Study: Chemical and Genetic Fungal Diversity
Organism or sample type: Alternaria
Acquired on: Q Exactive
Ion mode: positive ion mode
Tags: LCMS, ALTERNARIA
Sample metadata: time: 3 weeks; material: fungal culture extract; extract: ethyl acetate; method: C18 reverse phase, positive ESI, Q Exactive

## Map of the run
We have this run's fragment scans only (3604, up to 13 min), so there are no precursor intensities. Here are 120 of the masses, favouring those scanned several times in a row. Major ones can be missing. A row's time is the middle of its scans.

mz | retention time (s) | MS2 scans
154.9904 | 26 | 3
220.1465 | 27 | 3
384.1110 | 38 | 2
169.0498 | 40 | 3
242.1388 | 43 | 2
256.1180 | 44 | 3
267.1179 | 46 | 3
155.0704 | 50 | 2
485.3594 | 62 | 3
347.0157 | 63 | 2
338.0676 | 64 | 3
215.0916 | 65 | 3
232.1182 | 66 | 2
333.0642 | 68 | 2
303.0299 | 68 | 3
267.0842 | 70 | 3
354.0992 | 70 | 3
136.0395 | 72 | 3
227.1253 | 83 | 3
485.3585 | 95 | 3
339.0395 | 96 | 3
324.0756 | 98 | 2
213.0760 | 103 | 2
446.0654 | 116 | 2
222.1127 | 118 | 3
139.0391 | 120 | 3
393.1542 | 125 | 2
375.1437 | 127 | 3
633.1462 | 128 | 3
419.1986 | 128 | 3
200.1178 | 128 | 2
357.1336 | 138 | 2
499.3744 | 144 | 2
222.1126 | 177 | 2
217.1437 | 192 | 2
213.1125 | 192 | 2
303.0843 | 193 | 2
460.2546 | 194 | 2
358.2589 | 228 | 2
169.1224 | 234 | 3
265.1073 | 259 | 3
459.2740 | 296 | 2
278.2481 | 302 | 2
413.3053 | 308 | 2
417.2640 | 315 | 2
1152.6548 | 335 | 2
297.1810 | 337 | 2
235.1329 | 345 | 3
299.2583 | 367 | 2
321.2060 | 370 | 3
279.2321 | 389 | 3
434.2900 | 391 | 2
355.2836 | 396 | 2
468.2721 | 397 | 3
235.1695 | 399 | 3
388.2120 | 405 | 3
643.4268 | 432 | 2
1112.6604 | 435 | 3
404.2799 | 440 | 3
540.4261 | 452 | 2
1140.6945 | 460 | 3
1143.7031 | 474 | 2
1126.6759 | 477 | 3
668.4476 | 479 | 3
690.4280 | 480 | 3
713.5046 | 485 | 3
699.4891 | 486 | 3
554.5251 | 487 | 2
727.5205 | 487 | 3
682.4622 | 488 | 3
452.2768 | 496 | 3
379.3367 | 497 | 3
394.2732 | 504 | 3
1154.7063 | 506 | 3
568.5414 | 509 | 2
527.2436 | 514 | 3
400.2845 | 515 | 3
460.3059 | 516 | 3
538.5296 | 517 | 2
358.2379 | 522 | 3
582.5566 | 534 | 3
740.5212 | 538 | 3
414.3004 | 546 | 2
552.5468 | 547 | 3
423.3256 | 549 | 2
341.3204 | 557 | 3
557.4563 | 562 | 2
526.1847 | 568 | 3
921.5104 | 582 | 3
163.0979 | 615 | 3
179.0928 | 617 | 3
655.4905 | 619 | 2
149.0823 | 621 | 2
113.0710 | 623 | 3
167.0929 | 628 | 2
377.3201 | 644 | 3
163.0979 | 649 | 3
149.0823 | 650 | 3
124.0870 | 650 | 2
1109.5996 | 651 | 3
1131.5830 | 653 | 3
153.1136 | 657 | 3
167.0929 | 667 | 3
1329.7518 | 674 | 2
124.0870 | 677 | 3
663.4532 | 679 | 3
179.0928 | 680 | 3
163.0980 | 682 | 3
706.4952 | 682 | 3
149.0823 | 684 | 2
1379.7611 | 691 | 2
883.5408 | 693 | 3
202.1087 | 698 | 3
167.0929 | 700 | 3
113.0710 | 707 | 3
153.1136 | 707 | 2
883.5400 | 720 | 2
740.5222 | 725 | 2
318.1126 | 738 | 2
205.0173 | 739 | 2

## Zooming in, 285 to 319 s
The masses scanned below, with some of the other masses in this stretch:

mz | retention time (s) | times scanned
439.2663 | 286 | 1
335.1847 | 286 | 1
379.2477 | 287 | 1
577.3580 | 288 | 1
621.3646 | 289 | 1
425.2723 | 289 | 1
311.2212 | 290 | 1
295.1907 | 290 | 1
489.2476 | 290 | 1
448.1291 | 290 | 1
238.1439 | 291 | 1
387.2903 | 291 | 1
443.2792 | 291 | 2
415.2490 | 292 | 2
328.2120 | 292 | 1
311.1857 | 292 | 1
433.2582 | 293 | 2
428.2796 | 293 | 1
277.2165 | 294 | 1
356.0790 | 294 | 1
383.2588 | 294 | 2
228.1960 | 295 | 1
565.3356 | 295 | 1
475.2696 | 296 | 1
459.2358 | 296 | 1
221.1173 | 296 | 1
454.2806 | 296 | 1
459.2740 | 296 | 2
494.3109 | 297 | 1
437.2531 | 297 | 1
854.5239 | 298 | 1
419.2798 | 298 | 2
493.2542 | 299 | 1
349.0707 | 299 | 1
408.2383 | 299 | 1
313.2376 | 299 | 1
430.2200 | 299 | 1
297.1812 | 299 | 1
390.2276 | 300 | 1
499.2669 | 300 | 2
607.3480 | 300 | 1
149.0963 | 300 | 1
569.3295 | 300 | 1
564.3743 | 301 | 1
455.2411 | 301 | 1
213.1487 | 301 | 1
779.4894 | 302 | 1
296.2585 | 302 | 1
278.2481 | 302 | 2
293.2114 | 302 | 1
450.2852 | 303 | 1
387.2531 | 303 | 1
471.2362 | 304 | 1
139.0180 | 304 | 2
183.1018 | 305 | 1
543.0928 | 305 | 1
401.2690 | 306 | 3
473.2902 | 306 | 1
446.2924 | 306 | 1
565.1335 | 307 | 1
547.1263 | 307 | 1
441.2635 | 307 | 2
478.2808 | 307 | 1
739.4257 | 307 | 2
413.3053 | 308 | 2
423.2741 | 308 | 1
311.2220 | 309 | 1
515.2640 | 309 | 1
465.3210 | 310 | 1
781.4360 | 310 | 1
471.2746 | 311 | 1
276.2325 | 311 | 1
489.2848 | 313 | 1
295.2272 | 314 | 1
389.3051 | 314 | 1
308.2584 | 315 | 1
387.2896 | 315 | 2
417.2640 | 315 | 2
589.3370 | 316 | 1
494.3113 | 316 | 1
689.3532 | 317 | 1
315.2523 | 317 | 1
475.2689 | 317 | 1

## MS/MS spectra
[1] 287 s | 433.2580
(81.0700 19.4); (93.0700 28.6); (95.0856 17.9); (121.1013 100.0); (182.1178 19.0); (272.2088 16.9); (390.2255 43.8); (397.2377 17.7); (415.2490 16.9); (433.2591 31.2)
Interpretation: The ion is C25H37O6+.
Annotated peaks: 433.2591 precursor; 415.2490 C25H35O5+ loss of H2O; 397.2377 C25H33O4+ loss of 2 H2O; 95.0856 C7H11+; 93.0700 C7H9+; 81.0700 C6H9+

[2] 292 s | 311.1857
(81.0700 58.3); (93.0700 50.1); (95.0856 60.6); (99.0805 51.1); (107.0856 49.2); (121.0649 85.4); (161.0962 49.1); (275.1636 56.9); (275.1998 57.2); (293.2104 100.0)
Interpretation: Tentative composition C17H27O5+.
Annotated peaks: 275.1636 C17H23O3+ loss of 2 H2O; 161.0962 C11H13O+; 121.0649 C8H9O+; 107.0856 C8H11+; 99.0805 C6H11O+; 95.0856 C7H11+; 93.0700 C7H9+; 81.0700 C6H9+

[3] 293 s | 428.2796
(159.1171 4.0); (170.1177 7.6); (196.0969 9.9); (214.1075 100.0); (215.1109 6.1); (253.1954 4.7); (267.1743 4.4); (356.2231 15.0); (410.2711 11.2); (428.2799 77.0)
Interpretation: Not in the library, but it fragments like a known compound (CCC(C)c1c(O)c(C(=O)C2C3C(C)CC(C)CC3C=CC2C2(C)OC2C)c(O)n1C) offset by -2.0157 = -H2. 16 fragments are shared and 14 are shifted. Formula C26H37NO4, [M+H]+. The scaffold is a hypothesis.
Annotated peaks: 428.2799 precursor; 356.2231 C22H30NO3+ loss of C4H8O; 214.1075 C10H16NO4+; 196.0969 C10H14NO3+; 170.1177 C9H16NO2+; 159.1171 C12H15+

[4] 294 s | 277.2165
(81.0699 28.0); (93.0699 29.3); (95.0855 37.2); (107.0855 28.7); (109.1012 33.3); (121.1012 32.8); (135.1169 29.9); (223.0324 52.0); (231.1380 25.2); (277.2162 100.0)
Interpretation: Fragments with one fitting formula: 135.1169 C10H15+, 109.1012 C8H13+, 107.0855 C8H11+, 95.0855 C7H11+, 93.0699 C7H9+, 81.0699 C6H9+.

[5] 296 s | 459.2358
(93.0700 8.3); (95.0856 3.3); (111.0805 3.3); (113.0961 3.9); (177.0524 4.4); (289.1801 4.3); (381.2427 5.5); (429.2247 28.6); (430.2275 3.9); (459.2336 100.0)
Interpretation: Likely formula C24H36O7 ([M+Na]+, ion C24H36NaO7+).
Annotated peaks: 459.2336 precursor; 429.2247 C23H34NaO6+ loss of CH2O; 289.1801 C18H25O3+; 177.0524 C8H10NaO3+; 113.0961 C7H13O+; 111.0805 C7H11O+; 95.0856 C7H11+; 93.0700 C7H9+

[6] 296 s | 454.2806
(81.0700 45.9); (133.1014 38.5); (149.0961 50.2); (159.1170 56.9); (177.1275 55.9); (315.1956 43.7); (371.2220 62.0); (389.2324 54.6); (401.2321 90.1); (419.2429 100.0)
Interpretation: Elutes with scan 5, and the two masses fit one molecule, C24H36O7, as [M+Na]+ there and [M+NH4]+ here. So this ion is probably C24H40NO7+.
Annotated peaks: 419.2429 C24H35O6+ loss of H2O + NH3; 401.2321 C24H33O5+ loss of 2 H2O + NH3; 389.2324 C23H33O5+; 371.2220 C23H31O4+; 177.1275 C12H17O+; 159.1170 C12H15+; 149.0961 C10H13O+; 133.1014 C10H13+; 81.0700 C6H9+

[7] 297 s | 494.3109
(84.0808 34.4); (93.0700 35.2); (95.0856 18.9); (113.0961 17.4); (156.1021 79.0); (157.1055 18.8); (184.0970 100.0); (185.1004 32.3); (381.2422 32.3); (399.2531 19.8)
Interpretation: The ion is C27H44NO7+.
Annotated peaks: 399.2531 C25H35O4+; 381.2422 C25H33O3+; 184.0970 C9H14NO3+; 156.1021 C8H14NO2+; 113.0961 C7H13O+; 95.0856 C7H11+; 93.0700 C7H9+

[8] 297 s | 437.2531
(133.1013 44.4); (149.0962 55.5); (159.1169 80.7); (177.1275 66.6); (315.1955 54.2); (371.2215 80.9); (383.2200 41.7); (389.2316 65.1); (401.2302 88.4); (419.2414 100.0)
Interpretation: Elutes with scan 5, and the two masses fit one molecule, C24H36O7, as [M+Na]+ there and [M+H]+ here. Going by this scan only: Losses from the precursor: H2O to 419.2414. Fragments with one fitting formula: 159.1169 C12H15+, 149.0962 C10H13O+, 133.1013 C10H13+.

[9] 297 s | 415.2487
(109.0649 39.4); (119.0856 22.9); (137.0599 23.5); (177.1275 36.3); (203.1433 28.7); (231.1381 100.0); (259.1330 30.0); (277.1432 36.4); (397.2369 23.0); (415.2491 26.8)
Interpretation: Tentative composition C25H35O5+. Another ion of the same compound would help confirm this.
Annotated peaks: 415.2491 precursor; 397.2369 C25H33O4+ loss of H2O; 277.1432 C16H21O4+; 259.1330 C16H19O3+; 231.1381 C15H19O2+; 203.1433 C14H19O+; 177.1275 C12H17O+; 137.0599 C8H9O2+; 119.0856 C9H11+; 109.0649 C7H9O+

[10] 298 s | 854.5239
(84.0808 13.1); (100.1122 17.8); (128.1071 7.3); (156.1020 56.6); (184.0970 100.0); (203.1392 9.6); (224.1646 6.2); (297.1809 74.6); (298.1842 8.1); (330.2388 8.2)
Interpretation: Fragments with one fitting formula: 156.1020 C8H14NO2+, 128.1071 C7H14NO+, 100.1122 C6H14N+, 84.0808 C5H10N+.

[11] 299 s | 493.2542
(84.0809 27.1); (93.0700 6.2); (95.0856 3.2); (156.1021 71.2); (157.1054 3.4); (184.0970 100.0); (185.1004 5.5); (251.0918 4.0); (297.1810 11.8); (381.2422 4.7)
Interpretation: Fragments with one fitting formula: 156.1021 C8H14NO2+, 93.0700 C7H9+, 84.0809 C5H10N+. Possible markers: 84.0809 (lysine or pipecolate immonium). Ranked ion formulas (unconfirmed): C25H37N2O8+, score 0.46.

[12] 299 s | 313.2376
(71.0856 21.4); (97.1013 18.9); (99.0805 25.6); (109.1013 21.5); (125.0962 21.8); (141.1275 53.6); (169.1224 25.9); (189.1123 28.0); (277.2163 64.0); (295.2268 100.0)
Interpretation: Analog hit: FA 18:2;O3 | [M+H-H2O]+ | delta +2.0157 | +H2. 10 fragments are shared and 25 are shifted. Ion formula C18H33O4+. The link is tentative.
Annotated peaks: 295.2268 C18H31O3+ loss of H2O; 277.2163 C18H29O2+ loss of 2 H2O; 125.0962 C8H13O+; 109.1013 C8H13+; 99.0805 C6H11O+; 97.1013 C7H13+; 71.0856 C5H11+

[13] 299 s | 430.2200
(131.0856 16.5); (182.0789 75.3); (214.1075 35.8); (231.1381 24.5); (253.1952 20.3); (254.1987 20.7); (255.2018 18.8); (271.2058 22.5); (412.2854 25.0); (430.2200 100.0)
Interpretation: [M+Na]+ of C22H33NO6; a weak lead is Berkedrimane B, CC(=O)NC(C(=O)OC1CCC(C)(C)C2CC=C3C(=O)OCC3(O)C12C)C(C)C or something close to it.
Annotated peaks: 430.2200 precursor; 271.2058 C19H27O+; 253.1952 C19H25+; 231.1381 C15H19O2+; 214.1075 C10H16NO4+; 182.0789 C7H13NNaO3+; 131.0856 C10H11+
Chance of each structure for C22H33NO6 [M+Na]+: Berkedrimane B, CC(=O)NC(C(=O)OC1CCC(C)(C)C2CC=C3C(=O)OCC3(O)C12C)C(C)C 0.19; Minioluteumide E, CC(=O)NC(C(=O)OC1CC2C(C)(C)CCC(O)C2(C)C2=C1C(=O)OC2)C(C)C 0.04; Minioluteumide D, CC(=O)NC(C(=O)OC1CCC(C)(C)C2CC(O)C3=C(COC3=O)C12C)C(C)C 0.03; none of these 0.74

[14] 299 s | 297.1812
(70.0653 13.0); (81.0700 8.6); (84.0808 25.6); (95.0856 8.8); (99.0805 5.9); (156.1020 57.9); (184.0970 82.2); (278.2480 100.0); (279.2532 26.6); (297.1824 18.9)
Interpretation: Tentative composition C15H25N2O4+. This scan alone may not settle the call.
Annotated peaks: 297.1824 precursor; 184.0970 C9H14NO3+; 156.1020 C8H14NO2+; 99.0805 C6H11O+; 95.0856 C7H11+; 84.0808 C5H10N+; 81.0700 C6H9+; 70.0653 C4H8N+

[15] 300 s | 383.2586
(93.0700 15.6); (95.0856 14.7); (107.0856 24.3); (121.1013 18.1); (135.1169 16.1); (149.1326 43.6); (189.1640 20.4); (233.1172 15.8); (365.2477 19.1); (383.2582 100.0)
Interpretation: The ion is C25H35O3+.
Annotated peaks: 383.2582 precursor; 365.2477 C25H33O2+ loss of H2O; 233.1172 C14H17O3+; 189.1640 C14H21+; 149.1326 C11H17+; 135.1169 C10H15+; 107.0856 C8H11+; 95.0856 C7H11+; 93.0700 C7H9+

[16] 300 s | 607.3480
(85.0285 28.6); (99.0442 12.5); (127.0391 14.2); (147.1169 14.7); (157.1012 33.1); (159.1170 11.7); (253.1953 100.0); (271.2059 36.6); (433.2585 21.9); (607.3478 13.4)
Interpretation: Likely formula C33H50O10 ([M+H]+, ion C33H51O10+). Class: Steroids and steroid derivatives.
Annotated peaks: 607.3478 precursor; 433.2585 C25H37O6+; 271.2059 C19H27O+; 253.1953 C19H25+; 159.1170 C12H15+; 157.1012 C12H13+; 147.1169 C11H15+; 127.0391 C6H7O3+; 99.0442 C5H7O2+; 85.0285 C4H5O2+

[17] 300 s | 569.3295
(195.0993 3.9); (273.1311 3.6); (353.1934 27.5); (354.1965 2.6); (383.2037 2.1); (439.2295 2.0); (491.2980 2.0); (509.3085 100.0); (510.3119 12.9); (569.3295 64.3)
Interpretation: Likely formula C28H50O10 ([M+Na]+, ion C28H50NaO10+). Class: Prenol lipids.
Annotated peaks: 569.3295 precursor; 509.3085 C26H46NaO8+ loss of C2H4O2; 353.1934 C17H30NaO6+
Chance of each structure for C28H50O10 [M+Na]+: Cosmosporaside H, CC(=O)OC(CC(O)C(C)(O)CCC=C(C)C)C(C)=CCOC(C(O)CO)C(O)C(CO)OCC=C(C)C 0.18; none of these 0.82

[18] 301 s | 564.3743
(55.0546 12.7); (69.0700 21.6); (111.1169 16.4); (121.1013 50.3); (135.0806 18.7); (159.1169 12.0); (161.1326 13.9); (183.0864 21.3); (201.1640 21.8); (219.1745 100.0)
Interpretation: Comes out with scan 17, and the two masses fit one molecule, C28H50O10, as [M+Na]+ there and [M+NH4]+ here. The ion is then C28H54NO10+.
Annotated peaks: 219.1745 C15H23O+; 201.1640 C15H21+; 183.0864 C6H15O6+; 161.1326 C12H17+; 159.1169 C12H15+; 135.0806 C9H11O+; 111.1169 C8H15+; 69.0700 C5H9+; 55.0546 C4H7+

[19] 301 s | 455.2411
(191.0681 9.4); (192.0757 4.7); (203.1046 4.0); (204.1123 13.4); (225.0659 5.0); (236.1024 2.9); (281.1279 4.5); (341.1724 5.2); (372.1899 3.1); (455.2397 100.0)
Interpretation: Likely formula C25H36O6 ([M+Na]+, ion C25H36NaO6+).
Annotated peaks: 455.2397 precursor; 372.1899 C20H29NaO5+•; 341.1724 C19H26NaO4+; 203.1046 C11H16NaO2+; 191.0681 C9H12NaO3+

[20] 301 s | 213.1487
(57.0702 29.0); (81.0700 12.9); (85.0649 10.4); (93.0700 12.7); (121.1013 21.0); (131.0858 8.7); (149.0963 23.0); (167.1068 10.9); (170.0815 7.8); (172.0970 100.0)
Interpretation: Likely formula C12H20O3 ([M+H]+, ion C12H21O3+).
Annotated peaks: 167.1068 C10H15O2+ loss of C2H6O; 149.0963 C10H13O+; 131.0858 C10H11+; 93.0700 C7H9+; 85.0649 C5H9O+; 81.0700 C6H9+; 57.0702 C4H9+

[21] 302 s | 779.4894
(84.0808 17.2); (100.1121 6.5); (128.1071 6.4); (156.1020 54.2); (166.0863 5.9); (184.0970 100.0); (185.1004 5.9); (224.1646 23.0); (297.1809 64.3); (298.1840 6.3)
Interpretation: Fragments with one fitting formula: 156.1020 C8H14NO2+, 128.1071 C7H14NO+, 100.1121 C6H14N+, 84.0808 C5H10N+. Possible markers: 84.0808 (lysine or pipecolate immonium).

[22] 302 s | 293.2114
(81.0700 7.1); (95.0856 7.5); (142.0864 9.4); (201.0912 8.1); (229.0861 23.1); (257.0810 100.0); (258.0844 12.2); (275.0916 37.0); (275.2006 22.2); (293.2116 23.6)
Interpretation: The ion is C18H29O3+. Much of the strong signal is not assigned to this ion.

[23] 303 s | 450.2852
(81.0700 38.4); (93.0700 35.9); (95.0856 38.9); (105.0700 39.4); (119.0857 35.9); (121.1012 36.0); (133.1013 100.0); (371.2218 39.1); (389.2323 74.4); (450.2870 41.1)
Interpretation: Comes out with scan 19, and together they fit one molecule, C25H36O6, as [M+Na]+ there and [M+NH4]+ here. So this ion is probably C25H40NO6+.
Annotated peaks: 450.2870 precursor; 389.2323 C23H33O5+ loss of C2H7NO; 371.2218 C23H31O4+; 133.1013 C10H13+; 119.0857 C9H11+; 105.0700 C8H9+; 95.0856 C7H11+; 93.0700 C7H9+; 81.0700 C6H9+

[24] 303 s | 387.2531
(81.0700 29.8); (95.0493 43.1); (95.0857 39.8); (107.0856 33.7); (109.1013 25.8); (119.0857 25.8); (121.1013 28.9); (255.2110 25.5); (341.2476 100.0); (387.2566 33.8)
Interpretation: The ion is C24H35O4+.
Annotated peaks: 387.2566 precursor; 341.2476 C23H33O2+ loss of CH2O2; 255.2110 C19H27+; 119.0857 C9H11+; 109.1013 C8H13+; 107.0856 C8H11+; 95.0857 C7H11+; 95.0493 C6H7O+; 81.0700 C6H9+

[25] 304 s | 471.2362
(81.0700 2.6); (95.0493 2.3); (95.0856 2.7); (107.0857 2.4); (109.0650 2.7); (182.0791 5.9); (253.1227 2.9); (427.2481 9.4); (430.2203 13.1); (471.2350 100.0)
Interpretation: Fragments with one fitting formula: 109.0650 C7H9O+, 107.0857 C8H11+, 95.0856 C7H11+, 95.0493 C6H7O+, 81.0700 C6H9+.

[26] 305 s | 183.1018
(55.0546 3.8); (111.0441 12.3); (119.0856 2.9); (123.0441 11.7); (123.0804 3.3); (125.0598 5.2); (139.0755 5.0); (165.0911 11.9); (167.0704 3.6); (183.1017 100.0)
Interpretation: Losses from the precursor: H2O to 165.0911, C2H4O2 to 123.0804, CH2O2 + H2O to 119.0856. Fragments with one fitting formula: 125.0598 C7H9O2+, 123.0804 C8H11O+, 123.0441 C7H7O2+, 119.0856 C9H11+, 111.0441 C6H7O2+, 55.0546 C4H7+.

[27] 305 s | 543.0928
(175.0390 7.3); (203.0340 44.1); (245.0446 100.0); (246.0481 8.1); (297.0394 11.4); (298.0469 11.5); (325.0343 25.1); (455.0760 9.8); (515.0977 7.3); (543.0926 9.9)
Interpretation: Likely formula C29H18O11 ([M+H]+, ion C29H19O11+).
Annotated peaks: 543.0926 precursor; 515.0977 C28H19O10+ loss of CO; 455.0760 C26H15O8+ loss of C3H4O3; 325.0343 C17H9O7+; 298.0469 C16H10O6+•; 297.0394 C16H9O6+; 245.0446 C13H9O5+; 203.0340 C11H7O4+; 175.0390 C10H7O3+

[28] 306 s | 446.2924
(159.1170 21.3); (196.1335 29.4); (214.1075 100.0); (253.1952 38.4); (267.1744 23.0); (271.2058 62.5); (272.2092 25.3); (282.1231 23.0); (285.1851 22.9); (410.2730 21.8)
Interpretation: Likely formula C26H39NO5 ([M+H]+, ion C26H40NO5+).
Annotated peaks: 285.1851 C19H25O2+; 271.2058 C19H27O+; 267.1744 C19H23O+; 253.1952 C19H25+; 214.1075 C10H16NO4+; 196.1335 C11H18NO2+; 159.1170 C12H15+

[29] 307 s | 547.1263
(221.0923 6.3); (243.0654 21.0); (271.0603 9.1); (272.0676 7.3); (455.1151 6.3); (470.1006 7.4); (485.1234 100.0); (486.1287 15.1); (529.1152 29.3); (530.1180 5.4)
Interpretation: Likely formula C29H22O11 ([M+H]+, ion C29H23O11+).
Annotated peaks: 529.1152 C29H21O10+ loss of H2O; 485.1234 C28H21O8+ loss of CH2O3; 271.0603 C15H11O5+; 243.0654 C14H11O4+

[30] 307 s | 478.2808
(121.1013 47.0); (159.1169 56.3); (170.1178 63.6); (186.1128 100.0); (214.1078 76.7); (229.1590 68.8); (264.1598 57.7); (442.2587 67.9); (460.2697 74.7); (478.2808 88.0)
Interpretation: The ion is C26H40NO7+.
Annotated peaks: 478.2808 precursor; 460.2697 C26H38NO6+ loss of H2O; 442.2587 C26H36NO5+ loss of 2 H2O; 264.1598 C15H22NO3+; 229.1590 C16H21O+; 214.1078 C10H16NO4+; 186.1128 C9H16NO3+; 170.1178 C9H16NO2+; 159.1169 C12H15+

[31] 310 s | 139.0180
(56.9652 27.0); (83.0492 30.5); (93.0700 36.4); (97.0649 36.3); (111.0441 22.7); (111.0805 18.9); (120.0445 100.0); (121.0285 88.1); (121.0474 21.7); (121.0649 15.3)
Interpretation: Probably not a sample metabolite as such: calcium adduct ion, CaC4H7N2O+. This scan alone may not settle the call.

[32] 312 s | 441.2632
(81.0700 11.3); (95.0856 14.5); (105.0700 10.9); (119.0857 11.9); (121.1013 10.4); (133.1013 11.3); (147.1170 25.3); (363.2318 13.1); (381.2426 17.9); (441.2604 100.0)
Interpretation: Losses from the precursor: C2H4O2 to 381.2426. Ranked ion formulas (unconfirmed): C27H37O5+, score 0.88. Under C27H37O5+: assigned product ions: 381.2426 C25H33O3+, 363.2318 C25H31O2+, 147.1170 C11H15+, 133.1013 C10H13+, 119.0857 C9H11+, 105.0700 C8H9+, 95.0856 C7H11+, 81.0700 C6H9+. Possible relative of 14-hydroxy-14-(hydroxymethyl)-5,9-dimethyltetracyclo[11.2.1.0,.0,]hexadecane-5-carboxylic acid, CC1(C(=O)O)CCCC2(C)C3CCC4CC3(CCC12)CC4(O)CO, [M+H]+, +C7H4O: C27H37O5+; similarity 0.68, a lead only.

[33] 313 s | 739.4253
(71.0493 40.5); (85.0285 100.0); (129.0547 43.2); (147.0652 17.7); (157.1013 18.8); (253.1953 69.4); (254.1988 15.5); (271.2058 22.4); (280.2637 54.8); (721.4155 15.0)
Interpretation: [M+H]+ of C39H62O13; a weak lead is CC1OC(OC2C(OC3CCC4(C)C(=CCC5C4CCC4(C)C5CC5OC6(CCC(CO)CO6)C(C)C54)C3)OC(CO)C(O)C2O)C(O)C(O)C1O or something close to it. Class: Steroids and steroid derivatives.
Annotated peaks: 721.4155 C39H61O12+ loss of H2O; 271.2058 C19H27O+; 253.1953 C19H25+; 157.1013 C12H13+; 147.0652 C6H11O4+; 129.0547 C6H9O3+; 85.0285 C4H5O2+; 71.0493 C4H7O+

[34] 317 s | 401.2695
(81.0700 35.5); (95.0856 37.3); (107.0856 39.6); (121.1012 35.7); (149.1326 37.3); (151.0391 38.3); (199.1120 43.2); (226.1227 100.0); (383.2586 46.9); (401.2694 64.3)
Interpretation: Likely formula C25H36O4 ([M+H]+, ion C25H37O4+).
Annotated peaks: 401.2694 precursor; 383.2586 C25H35O3+ loss of H2O; 199.1120 C14H15O+; 151.0391 C8H7O3+; 149.1326 C11H17+; 107.0856 C8H11+; 95.0856 C7H11+; 81.0700 C6H9+

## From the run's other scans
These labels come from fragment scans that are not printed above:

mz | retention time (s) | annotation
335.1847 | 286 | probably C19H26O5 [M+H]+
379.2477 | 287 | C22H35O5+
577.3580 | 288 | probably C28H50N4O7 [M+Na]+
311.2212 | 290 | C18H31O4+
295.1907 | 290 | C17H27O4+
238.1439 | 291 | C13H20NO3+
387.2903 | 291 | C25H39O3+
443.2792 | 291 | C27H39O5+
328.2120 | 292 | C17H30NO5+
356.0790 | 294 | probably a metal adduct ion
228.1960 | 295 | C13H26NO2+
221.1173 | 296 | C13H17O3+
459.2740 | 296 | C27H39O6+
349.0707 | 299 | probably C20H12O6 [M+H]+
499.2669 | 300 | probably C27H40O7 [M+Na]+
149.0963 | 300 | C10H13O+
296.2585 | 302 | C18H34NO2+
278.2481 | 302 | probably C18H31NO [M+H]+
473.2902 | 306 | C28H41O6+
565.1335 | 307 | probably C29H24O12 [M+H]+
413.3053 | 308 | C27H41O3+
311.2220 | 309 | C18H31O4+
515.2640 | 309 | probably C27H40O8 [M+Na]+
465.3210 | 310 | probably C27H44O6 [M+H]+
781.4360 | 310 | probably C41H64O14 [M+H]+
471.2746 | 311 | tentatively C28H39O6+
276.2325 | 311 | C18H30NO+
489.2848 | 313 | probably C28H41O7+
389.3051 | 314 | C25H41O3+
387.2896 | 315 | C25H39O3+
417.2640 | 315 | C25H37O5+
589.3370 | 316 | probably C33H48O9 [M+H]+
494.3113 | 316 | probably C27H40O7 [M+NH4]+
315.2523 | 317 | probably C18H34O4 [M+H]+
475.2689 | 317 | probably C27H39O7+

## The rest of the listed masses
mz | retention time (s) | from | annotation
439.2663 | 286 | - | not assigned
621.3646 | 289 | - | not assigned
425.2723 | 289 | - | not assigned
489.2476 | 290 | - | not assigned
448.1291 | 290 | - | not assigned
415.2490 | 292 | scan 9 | tentatively C25H35O5+
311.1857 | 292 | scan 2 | tentatively C17H27O5+
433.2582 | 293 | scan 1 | C25H37O6+
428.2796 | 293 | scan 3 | probably C26H37NO4 [M+H]+
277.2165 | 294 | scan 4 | not assigned
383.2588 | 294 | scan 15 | C25H35O3+
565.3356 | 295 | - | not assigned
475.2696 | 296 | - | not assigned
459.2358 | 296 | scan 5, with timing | probably [M+Na]+ of the molecule that gives 454.2806 (C24H36O7)
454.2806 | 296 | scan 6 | probably C24H36O7 [M+NH4]+
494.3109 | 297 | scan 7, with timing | probably [M+NH4]+ of the molecule that gives 499.2669 (C27H40O7)
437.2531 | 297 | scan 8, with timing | probably [M+H]+ of the molecule that gives 454.2806 (C24H36O7)
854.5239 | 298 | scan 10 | not assigned
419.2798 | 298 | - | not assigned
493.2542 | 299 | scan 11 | not assigned
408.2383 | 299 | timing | probably [M+H]+ of the molecule that gives 430.2200 (tentatively Berkedrimane B or an isomer)
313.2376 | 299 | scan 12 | C18H33O4+
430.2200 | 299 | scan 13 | tentatively Berkedrimane B or an isomer, C22H33NO6 [M+Na]+
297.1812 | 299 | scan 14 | tentatively C15H25N2O4+
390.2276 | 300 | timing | probably [M+H-H2O]+ of the molecule that gives 430.2200 (tentatively Berkedrimane B or an isomer)
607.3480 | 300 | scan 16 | probably C33H50O10 [M+H]+
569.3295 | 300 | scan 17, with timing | probably [M+Na]+ of the molecule that gives 564.3743 (C28H50O10)
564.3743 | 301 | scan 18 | probably C28H50O10 [M+NH4]+
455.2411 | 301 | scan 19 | probably C25H36O6 [M+Na]+
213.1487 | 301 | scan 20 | probably C12H20O3 [M+H]+
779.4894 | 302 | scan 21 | not assigned
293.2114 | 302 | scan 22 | probably C18H29O3+ (the spectrum may be mixed)
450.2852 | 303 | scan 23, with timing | probably [M+NH4]+ of the molecule that gives 455.2411 (C25H36O6)
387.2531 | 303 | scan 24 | C24H35O4+
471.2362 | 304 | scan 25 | not assigned
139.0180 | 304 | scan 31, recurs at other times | probably a calcium adduct ion (perhaps background, or a peak's tail)
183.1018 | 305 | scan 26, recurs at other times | not assigned (perhaps background, or a peak's tail)
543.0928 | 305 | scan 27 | probably C29H18O11 [M+H]+
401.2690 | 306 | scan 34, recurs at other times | probably C25H36O4 [M+H]+ (perhaps background, or a peak's tail)
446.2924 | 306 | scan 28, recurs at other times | probably C26H39NO5 [M+H]+ (perhaps background, or a peak's tail)
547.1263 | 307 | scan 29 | probably C29H22O11 [M+H]+
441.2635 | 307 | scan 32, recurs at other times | not assigned (perhaps background, or a peak's tail)
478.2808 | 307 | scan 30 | C26H40NO7+
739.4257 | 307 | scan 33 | tentatively CC1OC(OC2C(OC3CCC4(C)C(=CCC5C4CCC4(C)C5CC5OC6(CCC(CO)CO6)C(C)C54)C3)OC(CO)C(O)C2O)C(O)C(O)C1O or an isomer, C39H62O13 [M+H]+
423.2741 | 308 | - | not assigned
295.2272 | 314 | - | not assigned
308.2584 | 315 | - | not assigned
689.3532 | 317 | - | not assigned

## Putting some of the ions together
- At 296 s, 3 masses probably come from one molecule, C24H36O7: 454.2806 [M+NH4]+, 437.2531 [M+H]+ and 459.2358 [M+Na]+.
- At 299 s, 3 masses probably come from one molecule, tentatively Berkedrimane B or an isomer (C22H33NO6): 430.2200 [M+Na]+, 408.2383 [M+H]+ and 390.2276 [M+H-H2O]+.
- At 300 s, 2 masses probably come from one molecule, C27H40O7: 499.2669 [M+Na]+ and 494.3109 [M+NH4]+.
- At 301 s, 2 masses probably come from one molecule, C28H50O10: 564.3743 [M+NH4]+ and 569.3295 [M+Na]+.
- At 301 s, 2 masses probably come from one molecule, C25H36O6: 455.2411 [M+Na]+ and 450.2852 [M+NH4]+.